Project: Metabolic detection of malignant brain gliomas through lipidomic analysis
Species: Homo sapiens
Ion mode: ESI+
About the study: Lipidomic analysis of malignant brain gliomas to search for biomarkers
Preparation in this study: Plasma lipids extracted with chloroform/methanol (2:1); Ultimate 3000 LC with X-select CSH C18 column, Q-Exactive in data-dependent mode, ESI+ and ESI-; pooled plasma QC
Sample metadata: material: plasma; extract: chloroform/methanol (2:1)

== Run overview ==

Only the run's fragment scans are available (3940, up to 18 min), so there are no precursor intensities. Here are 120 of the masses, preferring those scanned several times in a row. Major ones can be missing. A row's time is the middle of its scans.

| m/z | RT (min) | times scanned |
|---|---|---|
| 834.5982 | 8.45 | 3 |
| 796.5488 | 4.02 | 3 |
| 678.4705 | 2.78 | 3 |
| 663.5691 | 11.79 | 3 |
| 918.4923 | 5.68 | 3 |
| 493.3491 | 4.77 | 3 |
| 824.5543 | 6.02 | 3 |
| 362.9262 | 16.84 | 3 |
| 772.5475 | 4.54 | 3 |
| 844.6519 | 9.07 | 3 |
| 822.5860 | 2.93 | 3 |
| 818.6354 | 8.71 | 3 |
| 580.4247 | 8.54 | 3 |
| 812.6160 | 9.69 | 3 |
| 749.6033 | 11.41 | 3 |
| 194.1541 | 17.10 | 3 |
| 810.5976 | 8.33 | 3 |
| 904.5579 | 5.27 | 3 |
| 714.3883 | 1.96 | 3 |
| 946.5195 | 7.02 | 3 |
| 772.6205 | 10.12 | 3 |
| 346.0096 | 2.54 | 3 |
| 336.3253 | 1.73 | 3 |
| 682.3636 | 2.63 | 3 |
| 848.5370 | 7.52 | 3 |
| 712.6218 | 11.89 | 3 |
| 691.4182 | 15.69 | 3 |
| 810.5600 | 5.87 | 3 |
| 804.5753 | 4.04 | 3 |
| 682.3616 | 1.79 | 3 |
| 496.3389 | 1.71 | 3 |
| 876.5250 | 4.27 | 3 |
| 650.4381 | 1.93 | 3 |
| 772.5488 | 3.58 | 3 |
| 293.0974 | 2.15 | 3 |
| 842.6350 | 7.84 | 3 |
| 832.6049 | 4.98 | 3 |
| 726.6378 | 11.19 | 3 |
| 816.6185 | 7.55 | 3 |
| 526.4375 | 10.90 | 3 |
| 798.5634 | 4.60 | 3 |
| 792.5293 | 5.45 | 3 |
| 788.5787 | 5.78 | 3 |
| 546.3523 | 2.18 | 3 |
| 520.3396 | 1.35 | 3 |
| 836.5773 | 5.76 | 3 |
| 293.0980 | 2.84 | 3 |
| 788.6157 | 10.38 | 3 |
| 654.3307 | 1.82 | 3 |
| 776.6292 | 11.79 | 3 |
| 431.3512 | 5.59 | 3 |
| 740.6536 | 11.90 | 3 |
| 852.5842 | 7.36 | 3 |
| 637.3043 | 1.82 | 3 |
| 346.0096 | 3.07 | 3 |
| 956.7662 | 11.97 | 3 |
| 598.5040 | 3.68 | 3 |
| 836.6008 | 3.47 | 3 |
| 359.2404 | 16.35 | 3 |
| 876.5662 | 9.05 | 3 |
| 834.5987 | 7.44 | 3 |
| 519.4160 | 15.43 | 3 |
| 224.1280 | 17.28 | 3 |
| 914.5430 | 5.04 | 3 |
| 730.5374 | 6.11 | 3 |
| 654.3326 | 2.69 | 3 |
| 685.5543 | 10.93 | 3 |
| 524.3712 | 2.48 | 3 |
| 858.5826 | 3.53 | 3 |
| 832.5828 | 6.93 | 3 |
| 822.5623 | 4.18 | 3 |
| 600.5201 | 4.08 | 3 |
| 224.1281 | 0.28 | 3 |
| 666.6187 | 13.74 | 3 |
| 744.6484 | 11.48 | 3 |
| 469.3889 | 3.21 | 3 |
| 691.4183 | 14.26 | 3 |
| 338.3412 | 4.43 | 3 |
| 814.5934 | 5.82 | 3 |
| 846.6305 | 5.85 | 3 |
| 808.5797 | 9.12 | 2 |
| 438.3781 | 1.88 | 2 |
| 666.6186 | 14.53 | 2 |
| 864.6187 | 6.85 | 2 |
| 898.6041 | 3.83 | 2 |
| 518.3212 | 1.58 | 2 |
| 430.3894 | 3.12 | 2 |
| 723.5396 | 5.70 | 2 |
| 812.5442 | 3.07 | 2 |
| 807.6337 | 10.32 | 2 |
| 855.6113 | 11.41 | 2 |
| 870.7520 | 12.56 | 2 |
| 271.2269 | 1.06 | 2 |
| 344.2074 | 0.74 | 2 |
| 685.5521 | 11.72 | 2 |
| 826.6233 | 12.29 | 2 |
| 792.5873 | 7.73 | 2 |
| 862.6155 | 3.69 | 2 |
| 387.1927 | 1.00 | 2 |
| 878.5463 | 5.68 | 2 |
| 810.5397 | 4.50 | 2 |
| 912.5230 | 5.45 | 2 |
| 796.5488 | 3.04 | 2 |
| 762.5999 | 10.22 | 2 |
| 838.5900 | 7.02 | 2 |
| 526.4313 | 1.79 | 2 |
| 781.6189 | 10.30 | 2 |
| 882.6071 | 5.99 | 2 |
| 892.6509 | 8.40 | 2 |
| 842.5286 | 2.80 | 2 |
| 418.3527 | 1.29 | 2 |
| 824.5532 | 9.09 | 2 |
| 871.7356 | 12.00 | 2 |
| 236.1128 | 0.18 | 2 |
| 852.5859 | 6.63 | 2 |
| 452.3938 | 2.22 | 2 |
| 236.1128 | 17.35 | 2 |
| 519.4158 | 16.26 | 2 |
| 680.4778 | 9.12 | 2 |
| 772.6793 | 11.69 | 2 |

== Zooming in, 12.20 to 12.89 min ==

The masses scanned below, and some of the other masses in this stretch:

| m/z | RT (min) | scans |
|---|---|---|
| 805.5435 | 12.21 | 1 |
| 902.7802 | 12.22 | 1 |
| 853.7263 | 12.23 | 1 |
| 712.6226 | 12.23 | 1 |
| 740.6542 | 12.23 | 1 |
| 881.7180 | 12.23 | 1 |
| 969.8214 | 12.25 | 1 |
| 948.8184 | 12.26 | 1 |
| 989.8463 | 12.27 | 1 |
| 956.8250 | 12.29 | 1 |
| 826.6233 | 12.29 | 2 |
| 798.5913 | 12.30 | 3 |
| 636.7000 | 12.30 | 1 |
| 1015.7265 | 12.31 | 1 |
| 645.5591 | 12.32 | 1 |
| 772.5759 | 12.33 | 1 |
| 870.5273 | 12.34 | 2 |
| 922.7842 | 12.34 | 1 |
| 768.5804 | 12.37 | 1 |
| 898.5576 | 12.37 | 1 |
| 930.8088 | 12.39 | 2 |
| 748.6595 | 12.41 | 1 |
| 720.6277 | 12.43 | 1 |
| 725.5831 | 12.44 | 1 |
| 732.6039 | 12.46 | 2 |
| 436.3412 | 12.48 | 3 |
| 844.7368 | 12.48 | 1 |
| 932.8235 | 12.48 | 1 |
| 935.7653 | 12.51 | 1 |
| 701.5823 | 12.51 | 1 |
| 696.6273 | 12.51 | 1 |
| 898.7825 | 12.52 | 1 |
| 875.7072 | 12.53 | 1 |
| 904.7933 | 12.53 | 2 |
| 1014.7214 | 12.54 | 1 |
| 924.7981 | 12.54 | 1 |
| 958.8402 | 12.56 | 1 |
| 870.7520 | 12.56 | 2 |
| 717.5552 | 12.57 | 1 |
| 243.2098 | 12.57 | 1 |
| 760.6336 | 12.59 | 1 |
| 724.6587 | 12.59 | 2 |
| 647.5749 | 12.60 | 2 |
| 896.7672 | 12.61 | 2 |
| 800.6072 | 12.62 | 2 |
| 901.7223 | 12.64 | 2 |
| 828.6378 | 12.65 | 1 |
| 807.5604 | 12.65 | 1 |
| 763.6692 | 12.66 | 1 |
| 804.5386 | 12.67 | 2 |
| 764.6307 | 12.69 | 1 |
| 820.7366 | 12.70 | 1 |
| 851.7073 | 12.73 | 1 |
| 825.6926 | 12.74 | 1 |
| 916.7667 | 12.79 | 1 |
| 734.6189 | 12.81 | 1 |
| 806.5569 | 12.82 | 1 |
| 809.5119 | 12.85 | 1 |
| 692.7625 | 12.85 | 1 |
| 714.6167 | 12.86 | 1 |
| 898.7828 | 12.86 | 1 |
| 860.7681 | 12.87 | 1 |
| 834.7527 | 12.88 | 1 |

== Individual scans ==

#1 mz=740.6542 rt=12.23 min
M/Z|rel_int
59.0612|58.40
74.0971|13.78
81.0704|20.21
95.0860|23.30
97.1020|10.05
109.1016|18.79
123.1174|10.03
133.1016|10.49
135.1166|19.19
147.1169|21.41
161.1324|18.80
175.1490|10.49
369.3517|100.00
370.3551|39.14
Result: Tentatively the lipid CE 21:2;O2 (C48H82O4, [M+NH4]+).
Annotated peaks: 369.3517: C27H45+; 175.1490: C13H19+; 161.1324: C12H17+; 147.1169: C11H15+; 135.1166: C10H15+; 133.1016: C10H13+; 123.1174: C9H15+; 109.1016: C8H13+; 97.1020: C7H13+; 95.0860: C7H11+; 81.0704: C6H9+

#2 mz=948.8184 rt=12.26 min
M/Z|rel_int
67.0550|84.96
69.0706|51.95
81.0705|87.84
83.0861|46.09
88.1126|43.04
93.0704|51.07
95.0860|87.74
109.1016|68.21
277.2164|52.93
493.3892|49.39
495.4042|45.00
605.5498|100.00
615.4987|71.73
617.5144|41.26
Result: Best ion formula, uncertain: C58H110NO8+.
Annotated peaks: 617.5144: C39H69O5+; 605.5498: C39H73O4+; 495.4042: C30H55O5+; 493.3892: C30H53O5+; 277.2164: C18H29O2+; 109.1016: C8H13+; 95.0860: C7H11+; 93.0704: C7H9+; 83.0861: C6H11+; 81.0705: C6H9+; 69.0706: C5H9+; 67.0550: C5H7+

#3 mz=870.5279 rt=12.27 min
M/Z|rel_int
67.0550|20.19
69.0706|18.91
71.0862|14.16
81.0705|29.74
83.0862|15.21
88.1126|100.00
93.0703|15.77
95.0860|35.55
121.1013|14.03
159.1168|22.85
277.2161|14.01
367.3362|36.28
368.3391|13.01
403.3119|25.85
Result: By mass alone: 159.1168 C12H15+, 121.1013 C9H13+, 95.0860 C7H11+, 93.0703 C7H9+, 88.1126 C5H14N+, 83.0862 C6H11+, 81.0705 C6H9+, 71.0862 C5H11+, 69.0706 C5H9+, 67.0550 C5H7+. Formula: undetermined. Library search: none.

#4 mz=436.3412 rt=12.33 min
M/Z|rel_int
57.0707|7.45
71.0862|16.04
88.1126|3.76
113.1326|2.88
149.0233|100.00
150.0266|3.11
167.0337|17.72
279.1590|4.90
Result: Likely formula C26H42O4 ([M+NH4]+, ion C26H46NO4+). Likely class: Benzene and substituted derivatives.
Possible structures for C26H42O4 [M+NH4]+ (probability): Dinonyl phthalate, CCCCCCCCCOC(=O)c1ccccc1C(=O)OCCCCCCCCC (0.11); Octyl decyl phthalate, CCCCCCCCCCOC(=O)c1ccccc1C(=O)OCCCCCCCC (0.05); 1-O-heptyl 2-O-undecyl benzene-1,2-dicarboxylate, CCCCCCCCCCCOC(=O)c1ccccc1C(=O)OCCCCCCC (0.04); bis(2-ethylheptyl) benzene-1,2-dicarboxylate, CCCCCC(CC)COC(=O)c1ccccc1C(=O)OCC(CC)CCCCC (0.03); not listed (0.77)
Annotated peaks: 279.1590: C16H23O4+; 167.0337: C8H7O4+; 149.0233: C8H5O3+; 71.0862: C5H11+; 57.0707: C4H9+

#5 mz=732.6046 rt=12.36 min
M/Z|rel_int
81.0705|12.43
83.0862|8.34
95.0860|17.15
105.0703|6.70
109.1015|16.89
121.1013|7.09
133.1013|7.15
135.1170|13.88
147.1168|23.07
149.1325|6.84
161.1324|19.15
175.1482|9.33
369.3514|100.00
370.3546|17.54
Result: By mass alone: 161.1324 C12H17+, 149.1325 C11H17+, 147.1168 C11H15+, 135.1170 C10H15+, 133.1013 C10H13+, 121.1013 C9H13+, 109.1015 C8H13+, 105.0703 C8H9+, 95.0860 C7H11+, 83.0862 C6H11+, 81.0705 C6H9+. Formula: undetermined. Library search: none.

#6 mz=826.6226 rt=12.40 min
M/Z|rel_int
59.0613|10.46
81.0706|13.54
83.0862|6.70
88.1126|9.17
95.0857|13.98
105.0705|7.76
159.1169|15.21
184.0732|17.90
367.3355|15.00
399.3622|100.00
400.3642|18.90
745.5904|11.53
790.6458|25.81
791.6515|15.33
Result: By mass alone: 159.1169 C12H15+, 105.0705 C8H9+, 95.0857 C7H11+, 88.1126 C5H14N+, 83.0862 C6H11+, 81.0706 C6H9+, 59.0613 C2H7N2+. Formula: undetermined. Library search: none.

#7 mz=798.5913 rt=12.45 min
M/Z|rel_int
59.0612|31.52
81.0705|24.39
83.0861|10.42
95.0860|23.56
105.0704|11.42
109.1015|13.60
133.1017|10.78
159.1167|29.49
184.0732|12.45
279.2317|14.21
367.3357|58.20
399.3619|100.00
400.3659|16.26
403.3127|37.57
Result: By mass alone: 159.1167 C12H15+, 133.1017 C10H13+, 109.1015 C8H13+, 105.0704 C8H9+, 95.0860 C7H11+, 83.0861 C6H11+, 81.0705 C6H9+, 59.0612 C2H7N2+. Formula: undetermined. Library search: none.

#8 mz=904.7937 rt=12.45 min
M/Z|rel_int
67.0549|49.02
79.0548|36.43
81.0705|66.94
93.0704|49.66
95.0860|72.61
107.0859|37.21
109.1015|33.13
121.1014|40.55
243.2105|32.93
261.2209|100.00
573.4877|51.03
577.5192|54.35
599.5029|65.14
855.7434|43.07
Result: Likely formula C56H102O7 ([M+NH4]+, ion C56H106NO7+).
Annotated peaks: 855.7434: C55H99O6+; 577.5192: C37H69O4+; 573.4877: C37H65O4+; 261.2209: C18H29O+; 243.2105: C18H27+; 121.1014: C9H13+; 109.1015: C8H13+; 107.0859: C8H11+; 95.0860: C7H11+; 93.0704: C7H9+; 81.0705: C6H9+; 79.0548: C6H7+; 67.0549: C5H7+

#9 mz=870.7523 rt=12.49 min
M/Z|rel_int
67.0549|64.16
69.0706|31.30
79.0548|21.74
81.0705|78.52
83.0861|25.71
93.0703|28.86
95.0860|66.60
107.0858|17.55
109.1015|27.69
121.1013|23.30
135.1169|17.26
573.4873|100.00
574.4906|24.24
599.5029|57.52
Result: [M+NH4]+ of TG 52:5, C55H96O6 (rule-based lipid annotation).
Annotated peaks: 599.5029: C39H67O4+; 573.4873: C37H65O4+; 135.1169: C10H15+; 121.1013: C9H13+; 109.1015: C8H13+; 107.0858: C8H11+; 95.0860: C7H11+; 93.0703: C7H9+; 83.0861: C6H11+; 81.0705: C6H9+; 79.0548: C6H7+; 69.0706: C5H9+; 67.0549: C5H7+

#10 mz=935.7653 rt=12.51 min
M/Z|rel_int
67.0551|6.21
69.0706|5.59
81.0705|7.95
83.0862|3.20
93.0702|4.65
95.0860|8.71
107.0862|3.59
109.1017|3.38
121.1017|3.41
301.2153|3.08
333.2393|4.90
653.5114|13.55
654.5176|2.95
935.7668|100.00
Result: Best ion formula, uncertain: C58H104NaO7+.
Annotated peaks: 935.7668: C58H104NaO7+ precursor; 653.5114: C40H70NaO5+; 333.2393: C19H34NaO3+; 121.1017: C9H13+; 109.1017: C8H13+; 107.0862: C8H11+; 95.0860: C7H11+; 93.0702: C7H9+; 83.0862: C6H11+; 81.0705: C6H9+; 69.0706: C5H9+; 67.0551: C5H7+

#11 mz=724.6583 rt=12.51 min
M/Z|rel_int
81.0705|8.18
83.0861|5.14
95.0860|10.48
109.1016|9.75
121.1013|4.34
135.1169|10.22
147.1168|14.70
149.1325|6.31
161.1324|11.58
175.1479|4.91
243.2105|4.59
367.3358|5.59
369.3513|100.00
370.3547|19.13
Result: Tentatively the lipid CE 21:2;O (C48H82O3, [M+NH4]+).
Annotated peaks: 369.3513: C27H45+; 367.3358: C27H43+; 243.2105: C18H27+; 175.1479: C13H19+; 161.1324: C12H17+; 149.1325: C11H17+; 147.1168: C11H15+; 135.1169: C10H15+; 121.1013: C9H13+; 109.1016: C8H13+; 95.0860: C7H11+; 83.0861: C6H11+; 81.0705: C6H9+

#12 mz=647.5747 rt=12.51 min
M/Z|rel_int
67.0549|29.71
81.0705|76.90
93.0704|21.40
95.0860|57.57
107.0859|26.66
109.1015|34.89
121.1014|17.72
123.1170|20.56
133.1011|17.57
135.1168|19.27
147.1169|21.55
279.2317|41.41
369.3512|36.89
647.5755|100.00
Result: Tentatively the lipid CE 18:3 (C45H74O2, [M+H]+).
Annotated peaks: 647.5755: C45H75O2+ precursor; 369.3512: C27H45+; 279.2317: C18H31O2+; 147.1169: C11H15+; 135.1168: C10H15+; 133.1011: C10H13+; 123.1170: C9H15+; 121.1014: C9H13+; 109.1015: C8H13+; 107.0859: C8H11+; 95.0860: C7H11+; 93.0704: C7H9+; 81.0705: C6H9+; 67.0549: C5H7+

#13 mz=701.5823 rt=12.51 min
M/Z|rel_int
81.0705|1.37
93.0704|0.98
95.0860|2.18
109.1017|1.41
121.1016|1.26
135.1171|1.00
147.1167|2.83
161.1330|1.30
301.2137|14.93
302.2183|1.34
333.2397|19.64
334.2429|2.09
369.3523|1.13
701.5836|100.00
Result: Best ion formula, uncertain: C46H78NaO3+.
Possible structures for C46H78O3 [M+Na]+ (probability): CCCCCC=CCC=CCCCCCCCCOC(=O)OC1CCC2(C)C(=CCC3C2CCC2(C)C(C(C)CCCC(C)C)CCC32)C1 (in silico) (0.09); CCCCCC=CC=CC(CCCCCCCC(=O)OC)OC1CCC2(C)C(=CCC3C2CCC2(C)C(C(C)CCCC(C)C)CCC32)C1 (in silico) (0.03); not listed (0.88)
Annotated peaks: 701.5836: C46H78NaO3+ precursor; 333.2397: C19H34NaO3+; 301.2137: C18H30NaO2+; 161.1330: C12H17+; 147.1167: C11H15+; 135.1171: C10H15+; 121.1016: C9H13+; 109.1017: C8H13+; 95.0860: C7H11+; 93.0704: C7H9+; 81.0705: C6H9+

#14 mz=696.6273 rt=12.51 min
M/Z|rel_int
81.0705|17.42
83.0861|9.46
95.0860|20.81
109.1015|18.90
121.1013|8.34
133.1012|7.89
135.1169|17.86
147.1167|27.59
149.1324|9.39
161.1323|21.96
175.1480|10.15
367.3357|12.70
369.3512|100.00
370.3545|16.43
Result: Likely formula C46H78O3 ([M+NH4]+, ion C46H82NO3+).
Annotated peaks: 369.3512: C27H45+; 367.3357: C27H43+; 175.1480: C13H19+; 161.1323: C12H17+; 149.1324: C11H17+; 147.1167: C11H15+; 135.1169: C10H15+; 133.1012: C10H13+; 121.1013: C9H13+; 109.1015: C8H13+; 95.0860: C7H11+; 83.0861: C6H11+; 81.0705: C6H9+

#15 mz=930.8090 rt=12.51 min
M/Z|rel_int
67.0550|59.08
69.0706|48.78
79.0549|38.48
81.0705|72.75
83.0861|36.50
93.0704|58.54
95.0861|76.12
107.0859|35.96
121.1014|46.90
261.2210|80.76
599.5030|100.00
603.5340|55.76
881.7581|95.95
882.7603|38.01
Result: Best ion formula, uncertain: C58H108NO7+.
Annotated peaks: 881.7581: C57H101O6+; 603.5340: C39H71O4+; 599.5030: C39H67O4+; 261.2210: C18H29O+; 121.1014: C9H13+; 107.0859: C8H11+; 95.0861: C7H11+; 93.0704: C7H9+; 83.0861: C6H11+; 81.0705: C6H9+; 79.0549: C6H7+; 69.0706: C5H9+; 67.0550: C5H7+

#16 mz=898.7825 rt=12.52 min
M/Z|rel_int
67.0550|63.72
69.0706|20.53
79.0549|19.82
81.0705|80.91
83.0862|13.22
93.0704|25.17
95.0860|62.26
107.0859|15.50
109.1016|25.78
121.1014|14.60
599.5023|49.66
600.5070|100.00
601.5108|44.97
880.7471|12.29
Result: Best ion formula, uncertain: C55H105NNaO6+. Another ion of the same compound would help confirm this.
Annotated peaks: 599.5023: C37H68NaO4+; 121.1014: C9H13+; 109.1016: C8H13+; 107.0859: C8H11+; 95.0860: C7H11+; 93.0704: C7H9+; 83.0862: C6H11+; 81.0705: C6H9+; 79.0549: C6H7+; 69.0706: C5H9+; 67.0550: C5H7+

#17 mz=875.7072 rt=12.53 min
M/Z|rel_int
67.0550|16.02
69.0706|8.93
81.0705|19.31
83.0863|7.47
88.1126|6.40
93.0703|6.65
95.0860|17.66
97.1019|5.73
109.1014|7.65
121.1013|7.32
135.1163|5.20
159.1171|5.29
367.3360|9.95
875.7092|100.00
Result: Appears at about the same time as scan 9, and the two masses fit one molecule, C55H96O6, as [M+NH4]+ there and [M+Na]+ here. The ion is then C55H96NaO6+.
Annotated peaks: 875.7092: C55H96NaO6+ precursor; 159.1171: C12H15+; 135.1163: C10H15+; 121.1013: C9H13+; 109.1014: C8H13+; 97.1019: C7H13+; 95.0860: C7H11+; 93.0703: C7H9+; 83.0863: C6H11+; 81.0705: C6H9+; 69.0706: C5H9+; 67.0550: C5H7+

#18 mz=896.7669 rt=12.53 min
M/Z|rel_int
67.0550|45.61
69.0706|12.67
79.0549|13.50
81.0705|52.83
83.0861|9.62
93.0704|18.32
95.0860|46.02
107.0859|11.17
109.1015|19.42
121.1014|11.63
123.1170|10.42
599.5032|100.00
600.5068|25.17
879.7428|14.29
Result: [M+NH4]+ of TG 54:6, C57H98O6 (rule-based lipid annotation).
Annotated peaks: 879.7428: C57H99O6+; 599.5032: C39H67O4+; 123.1170: C9H15+; 121.1014: C9H13+; 109.1015: C8H13+; 107.0859: C8H11+; 95.0860: C7H11+; 93.0704: C7H9+; 83.0861: C6H11+; 81.0705: C6H9+; 79.0549: C6H7+; 69.0706: C5H9+; 67.0550: C5H7+

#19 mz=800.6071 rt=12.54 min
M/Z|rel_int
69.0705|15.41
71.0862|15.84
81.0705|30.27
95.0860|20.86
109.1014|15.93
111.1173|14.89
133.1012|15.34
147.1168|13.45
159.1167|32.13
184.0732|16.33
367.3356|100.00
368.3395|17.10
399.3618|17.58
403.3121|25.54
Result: By mass alone: 159.1167 C12H15+, 147.1168 C11H15+, 133.1012 C10H13+, 111.1173 C8H15+, 109.1014 C8H13+, 95.0860 C7H11+, 81.0705 C6H9+, 71.0862 C5H11+, 69.0705 C5H9+. Formula: undetermined. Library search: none.

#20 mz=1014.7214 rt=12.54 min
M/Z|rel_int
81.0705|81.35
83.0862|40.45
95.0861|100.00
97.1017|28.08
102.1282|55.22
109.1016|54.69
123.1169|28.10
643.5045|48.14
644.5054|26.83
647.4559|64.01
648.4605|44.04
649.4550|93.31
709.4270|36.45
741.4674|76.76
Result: By mass alone: 123.1169 C9H15+, 109.1016 C8H13+, 102.1282 C6H16N+, 97.1017 C7H13+, 95.0861 C7H11+, 83.0862 C6H11+, 81.0705 C6H9+. Formula: undetermined. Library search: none.

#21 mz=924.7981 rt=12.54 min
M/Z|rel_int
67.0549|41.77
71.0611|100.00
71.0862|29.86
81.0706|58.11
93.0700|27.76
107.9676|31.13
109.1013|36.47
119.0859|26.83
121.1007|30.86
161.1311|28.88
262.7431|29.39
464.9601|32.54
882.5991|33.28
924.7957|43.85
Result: Ion formula C59H106NO6+; adduct and structure open.

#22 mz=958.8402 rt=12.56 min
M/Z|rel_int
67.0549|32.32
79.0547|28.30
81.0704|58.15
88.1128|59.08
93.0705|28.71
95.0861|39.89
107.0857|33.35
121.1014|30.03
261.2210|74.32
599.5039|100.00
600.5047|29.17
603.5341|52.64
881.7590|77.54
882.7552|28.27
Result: By mass alone: 121.1014 C9H13+, 107.0857 C8H11+, 95.0861 C7H11+, 93.0705 C7H9+, 88.1128 C5H14N+, 81.0704 C6H9+, 79.0547 C6H7+, 67.0549 C5H7+. Formula: undetermined. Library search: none.

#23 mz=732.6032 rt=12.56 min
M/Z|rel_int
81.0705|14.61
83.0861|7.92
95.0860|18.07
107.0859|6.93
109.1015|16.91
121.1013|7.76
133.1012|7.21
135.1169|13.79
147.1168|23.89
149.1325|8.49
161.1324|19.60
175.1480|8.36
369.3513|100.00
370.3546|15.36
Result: By mass alone: 161.1324 C12H17+, 149.1325 C11H17+, 147.1168 C11H15+, 135.1169 C10H15+, 133.1012 C10H13+, 121.1013 C9H13+, 109.1015 C8H13+, 107.0859 C8H11+, 95.0860 C7H11+, 83.0861 C6H11+, 81.0705 C6H9+. Formula: undetermined. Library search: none.

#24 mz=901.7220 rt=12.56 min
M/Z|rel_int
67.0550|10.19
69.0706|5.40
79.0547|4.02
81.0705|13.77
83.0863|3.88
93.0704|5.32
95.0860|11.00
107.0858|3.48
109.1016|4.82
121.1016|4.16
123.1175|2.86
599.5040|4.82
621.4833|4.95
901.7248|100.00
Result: Elutes with scan 18, and together they fit one molecule, C57H98O6, as [M+NH4]+ there and [M+Na]+ here. The ion is then C57H98NaO6+.
Annotated peaks: 901.7248: C57H98NaO6+ precursor; 621.4833: C39H66NaO4+; 123.1175: C9H15+; 121.1016: C9H13+; 109.1016: C8H13+; 107.0858: C8H11+; 95.0860: C7H11+; 93.0704: C7H9+; 83.0863: C6H11+; 81.0705: C6H9+; 79.0547: C6H7+; 69.0706: C5H9+; 67.0550: C5H7+

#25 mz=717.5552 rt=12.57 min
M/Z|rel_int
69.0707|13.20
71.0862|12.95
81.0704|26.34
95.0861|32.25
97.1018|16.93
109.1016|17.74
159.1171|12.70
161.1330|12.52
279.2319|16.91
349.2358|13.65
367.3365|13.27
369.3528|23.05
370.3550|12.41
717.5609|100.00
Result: Comes out with scan 14, and the two masses fit one molecule, C46H78O3, as [M+NH4]+ there and [M+K]+ here. Going by this scan only: By mass alone: 161.1330 C12H17+, 159.1171 C12H15+, 109.1016 C8H13+, 97.1018 C7H13+, 95.0861 C7H11+, 81.0704 C6H9+, 71.0862 C5H11+, 69.0707 C5H9+. Candidate ion formulas, none certain: C39H78N2O7P+, score 0.09. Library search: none.

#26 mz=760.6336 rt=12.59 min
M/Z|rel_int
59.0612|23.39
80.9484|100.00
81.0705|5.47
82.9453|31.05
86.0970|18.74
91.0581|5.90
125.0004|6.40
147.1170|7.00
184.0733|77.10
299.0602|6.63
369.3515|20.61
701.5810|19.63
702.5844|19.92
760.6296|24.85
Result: By mass alone: 147.1170 C11H15+, 86.0970 C5H12N+, 81.0705 C6H9+, 59.0612 C2H7N2+. Formula: undetermined. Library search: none.

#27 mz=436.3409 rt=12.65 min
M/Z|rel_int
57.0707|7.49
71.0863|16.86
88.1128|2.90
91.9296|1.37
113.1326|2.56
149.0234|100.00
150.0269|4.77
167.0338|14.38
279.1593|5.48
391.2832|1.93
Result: Likely formula C26H42O4 ([M+NH4]+, ion C26H46NO4+). Likely class: Benzene and substituted derivatives.
Possible structures for C26H42O4 [M+NH4]+ (probability): Dinonyl phthalate, CCCCCCCCCOC(=O)c1ccccc1C(=O)OCCCCCCCCC (0.11); Octyl decyl phthalate, CCCCCCCCCCOC(=O)c1ccccc1C(=O)OCCCCCCCC (0.05); 1-O-heptyl 2-O-undecyl benzene-1,2-dicarboxylate, CCCCCCCCCCCOC(=O)c1ccccc1C(=O)OCCCCCCC (0.04); bis(2-ethylheptyl) benzene-1,2-dicarboxylate, CCCCCC(CC)COC(=O)c1ccccc1C(=O)OCC(CC)CCCCC (0.03); not listed (0.77)
Annotated peaks: 279.1593: C16H23O4+; 167.0338: C8H7O4+; 149.0234: C8H5O3+; 71.0863: C5H11+; 57.0707: C4H9+

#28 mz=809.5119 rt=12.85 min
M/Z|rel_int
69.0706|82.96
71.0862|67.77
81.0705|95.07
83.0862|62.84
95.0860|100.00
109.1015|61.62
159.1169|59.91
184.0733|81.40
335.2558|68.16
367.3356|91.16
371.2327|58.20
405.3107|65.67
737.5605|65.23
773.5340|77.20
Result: By mass alone: 159.1169 C12H15+, 109.1015 C8H13+, 95.0860 C7H11+, 83.0862 C6H11+, 81.0705 C6H9+, 71.0862 C5H11+, 69.0706 C5H9+. Formula: undetermined. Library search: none.

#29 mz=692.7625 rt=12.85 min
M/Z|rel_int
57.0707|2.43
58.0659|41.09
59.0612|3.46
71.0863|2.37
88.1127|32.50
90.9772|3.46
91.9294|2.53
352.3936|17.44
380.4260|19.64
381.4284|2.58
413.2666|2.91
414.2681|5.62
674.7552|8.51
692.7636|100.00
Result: Mass differences fit H2O to 674.7552. Candidate ion formulas, none certain: C47H98NO+, score 0.80. If C47H98NO+: fragments: 674.7552 C47H96N+, 380.4260 C26H54N+, 352.3936 C24H50N+, 88.1127 C5H14N+, 71.0863 C5H11+, 58.0659 C3H8N+, 57.0707 C4H9+. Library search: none.

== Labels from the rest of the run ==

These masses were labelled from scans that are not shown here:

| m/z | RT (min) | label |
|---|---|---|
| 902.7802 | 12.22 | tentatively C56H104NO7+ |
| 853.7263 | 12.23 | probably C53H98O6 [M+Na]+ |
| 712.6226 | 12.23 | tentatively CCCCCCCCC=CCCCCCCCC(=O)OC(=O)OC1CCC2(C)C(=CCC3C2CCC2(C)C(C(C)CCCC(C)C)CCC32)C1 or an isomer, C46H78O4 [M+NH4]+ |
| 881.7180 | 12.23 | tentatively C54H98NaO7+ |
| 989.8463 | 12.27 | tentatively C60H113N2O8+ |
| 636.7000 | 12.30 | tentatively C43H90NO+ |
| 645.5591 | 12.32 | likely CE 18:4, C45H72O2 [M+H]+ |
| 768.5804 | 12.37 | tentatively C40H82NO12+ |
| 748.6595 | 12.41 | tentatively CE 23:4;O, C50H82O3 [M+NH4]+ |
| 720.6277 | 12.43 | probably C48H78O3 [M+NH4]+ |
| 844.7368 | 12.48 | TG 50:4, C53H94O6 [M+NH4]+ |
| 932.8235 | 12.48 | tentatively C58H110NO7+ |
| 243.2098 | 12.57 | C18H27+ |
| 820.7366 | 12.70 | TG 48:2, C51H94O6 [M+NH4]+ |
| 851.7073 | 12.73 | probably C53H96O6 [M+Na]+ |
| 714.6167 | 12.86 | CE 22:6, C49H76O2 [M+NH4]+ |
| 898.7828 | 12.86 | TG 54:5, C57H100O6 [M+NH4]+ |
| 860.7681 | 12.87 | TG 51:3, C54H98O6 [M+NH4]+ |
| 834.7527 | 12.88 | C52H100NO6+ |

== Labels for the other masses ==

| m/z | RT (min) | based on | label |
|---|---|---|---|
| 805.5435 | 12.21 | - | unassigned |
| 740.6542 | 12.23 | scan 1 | tentatively CE 21:2;O2, C48H82O4 [M+NH4]+ |
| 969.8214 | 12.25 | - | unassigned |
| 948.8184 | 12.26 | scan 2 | tentatively C58H110NO8+ |
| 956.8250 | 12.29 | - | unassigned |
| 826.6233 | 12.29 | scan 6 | unassigned |
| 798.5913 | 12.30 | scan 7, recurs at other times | unassigned (perhaps background, or a peak's tail) |
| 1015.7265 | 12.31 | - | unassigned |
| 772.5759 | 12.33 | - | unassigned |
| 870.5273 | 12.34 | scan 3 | unassigned |
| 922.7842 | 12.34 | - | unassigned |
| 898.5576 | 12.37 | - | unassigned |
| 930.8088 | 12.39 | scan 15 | tentatively C58H108NO7+ |
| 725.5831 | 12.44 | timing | probably [M+Na]+ of the molecule that gives 720.6277 (C48H78O3) |
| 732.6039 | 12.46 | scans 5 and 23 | unassigned |
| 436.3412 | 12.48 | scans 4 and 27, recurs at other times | probably C26H42O4 [M+NH4]+ (perhaps background, or a peak's tail) |
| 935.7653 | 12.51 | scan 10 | tentatively C58H104NaO7+ |
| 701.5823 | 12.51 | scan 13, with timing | probably [M+Na]+ of the molecule that gives 696.6273 (C46H78O3) |
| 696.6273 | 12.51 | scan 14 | probably C46H78O3 [M+NH4]+ |
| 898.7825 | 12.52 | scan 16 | tentatively C55H105NNaO6+ |
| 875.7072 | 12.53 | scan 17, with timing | probably [M+Na]+ of the molecule that gives 870.7520 (TG 52:5) |
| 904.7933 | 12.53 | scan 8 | probably C56H102O7 [M+NH4]+ |
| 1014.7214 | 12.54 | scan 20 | unassigned |
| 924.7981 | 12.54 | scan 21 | probably C59H106NO6+ |
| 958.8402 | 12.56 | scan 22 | unassigned |
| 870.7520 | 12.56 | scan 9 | TG 52:5, C55H96O6 [M+NH4]+ |
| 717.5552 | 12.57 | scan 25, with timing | probably [M+K]+ of the molecule that gives 696.6273 (C46H78O3) |
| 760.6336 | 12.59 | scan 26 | unassigned |
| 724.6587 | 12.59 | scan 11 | tentatively CE 21:2;O, C48H82O3 [M+NH4]+ |
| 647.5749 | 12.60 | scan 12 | tentatively CE 18:3, C45H74O2 [M+H]+ |
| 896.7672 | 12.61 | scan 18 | TG 54:6, C57H98O6 [M+NH4]+ |
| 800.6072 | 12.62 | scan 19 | unassigned |
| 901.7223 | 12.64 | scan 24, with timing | probably [M+Na]+ of the molecule that gives 896.7672 (TG 54:6) |
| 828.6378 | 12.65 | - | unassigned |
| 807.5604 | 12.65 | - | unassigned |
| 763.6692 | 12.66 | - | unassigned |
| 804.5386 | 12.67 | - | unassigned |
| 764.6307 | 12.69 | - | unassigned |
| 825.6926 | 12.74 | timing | probably [M+Na]+ of the molecule that gives 820.7366 (TG 48:2) |
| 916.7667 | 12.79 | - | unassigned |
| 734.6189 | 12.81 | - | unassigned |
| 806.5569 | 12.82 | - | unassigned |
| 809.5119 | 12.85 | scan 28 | unassigned |
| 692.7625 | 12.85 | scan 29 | unassigned |

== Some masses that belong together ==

- At 12.43 min, 2 masses probably come from one molecule, C48H78O3: 720.6277 [M+NH4]+ and 725.5831 [M+Na]+.
- At 12.51 min, 3 masses probably come from one molecule, C46H78O3: 696.6273 [M+NH4]+, 701.5823 [M+Na]+ and 717.5552 [M+K]+.
- At 12.56 min, 2 masses probably come from one molecule, TG 52:5 (C55H96O6): 870.7520 [M+NH4]+ and 875.7072 [M+Na]+.
- At 12.61 min, 2 masses probably come from one molecule, TG 54:6 (C57H98O6): 896.7672 [M+NH4]+ and 901.7223 [M+Na]+.
- At 12.70 min, 2 masses probably come from one molecule, TG 48:2 (C51H94O6): 820.7366 [M+NH4]+ and 825.6926 [M+Na]+.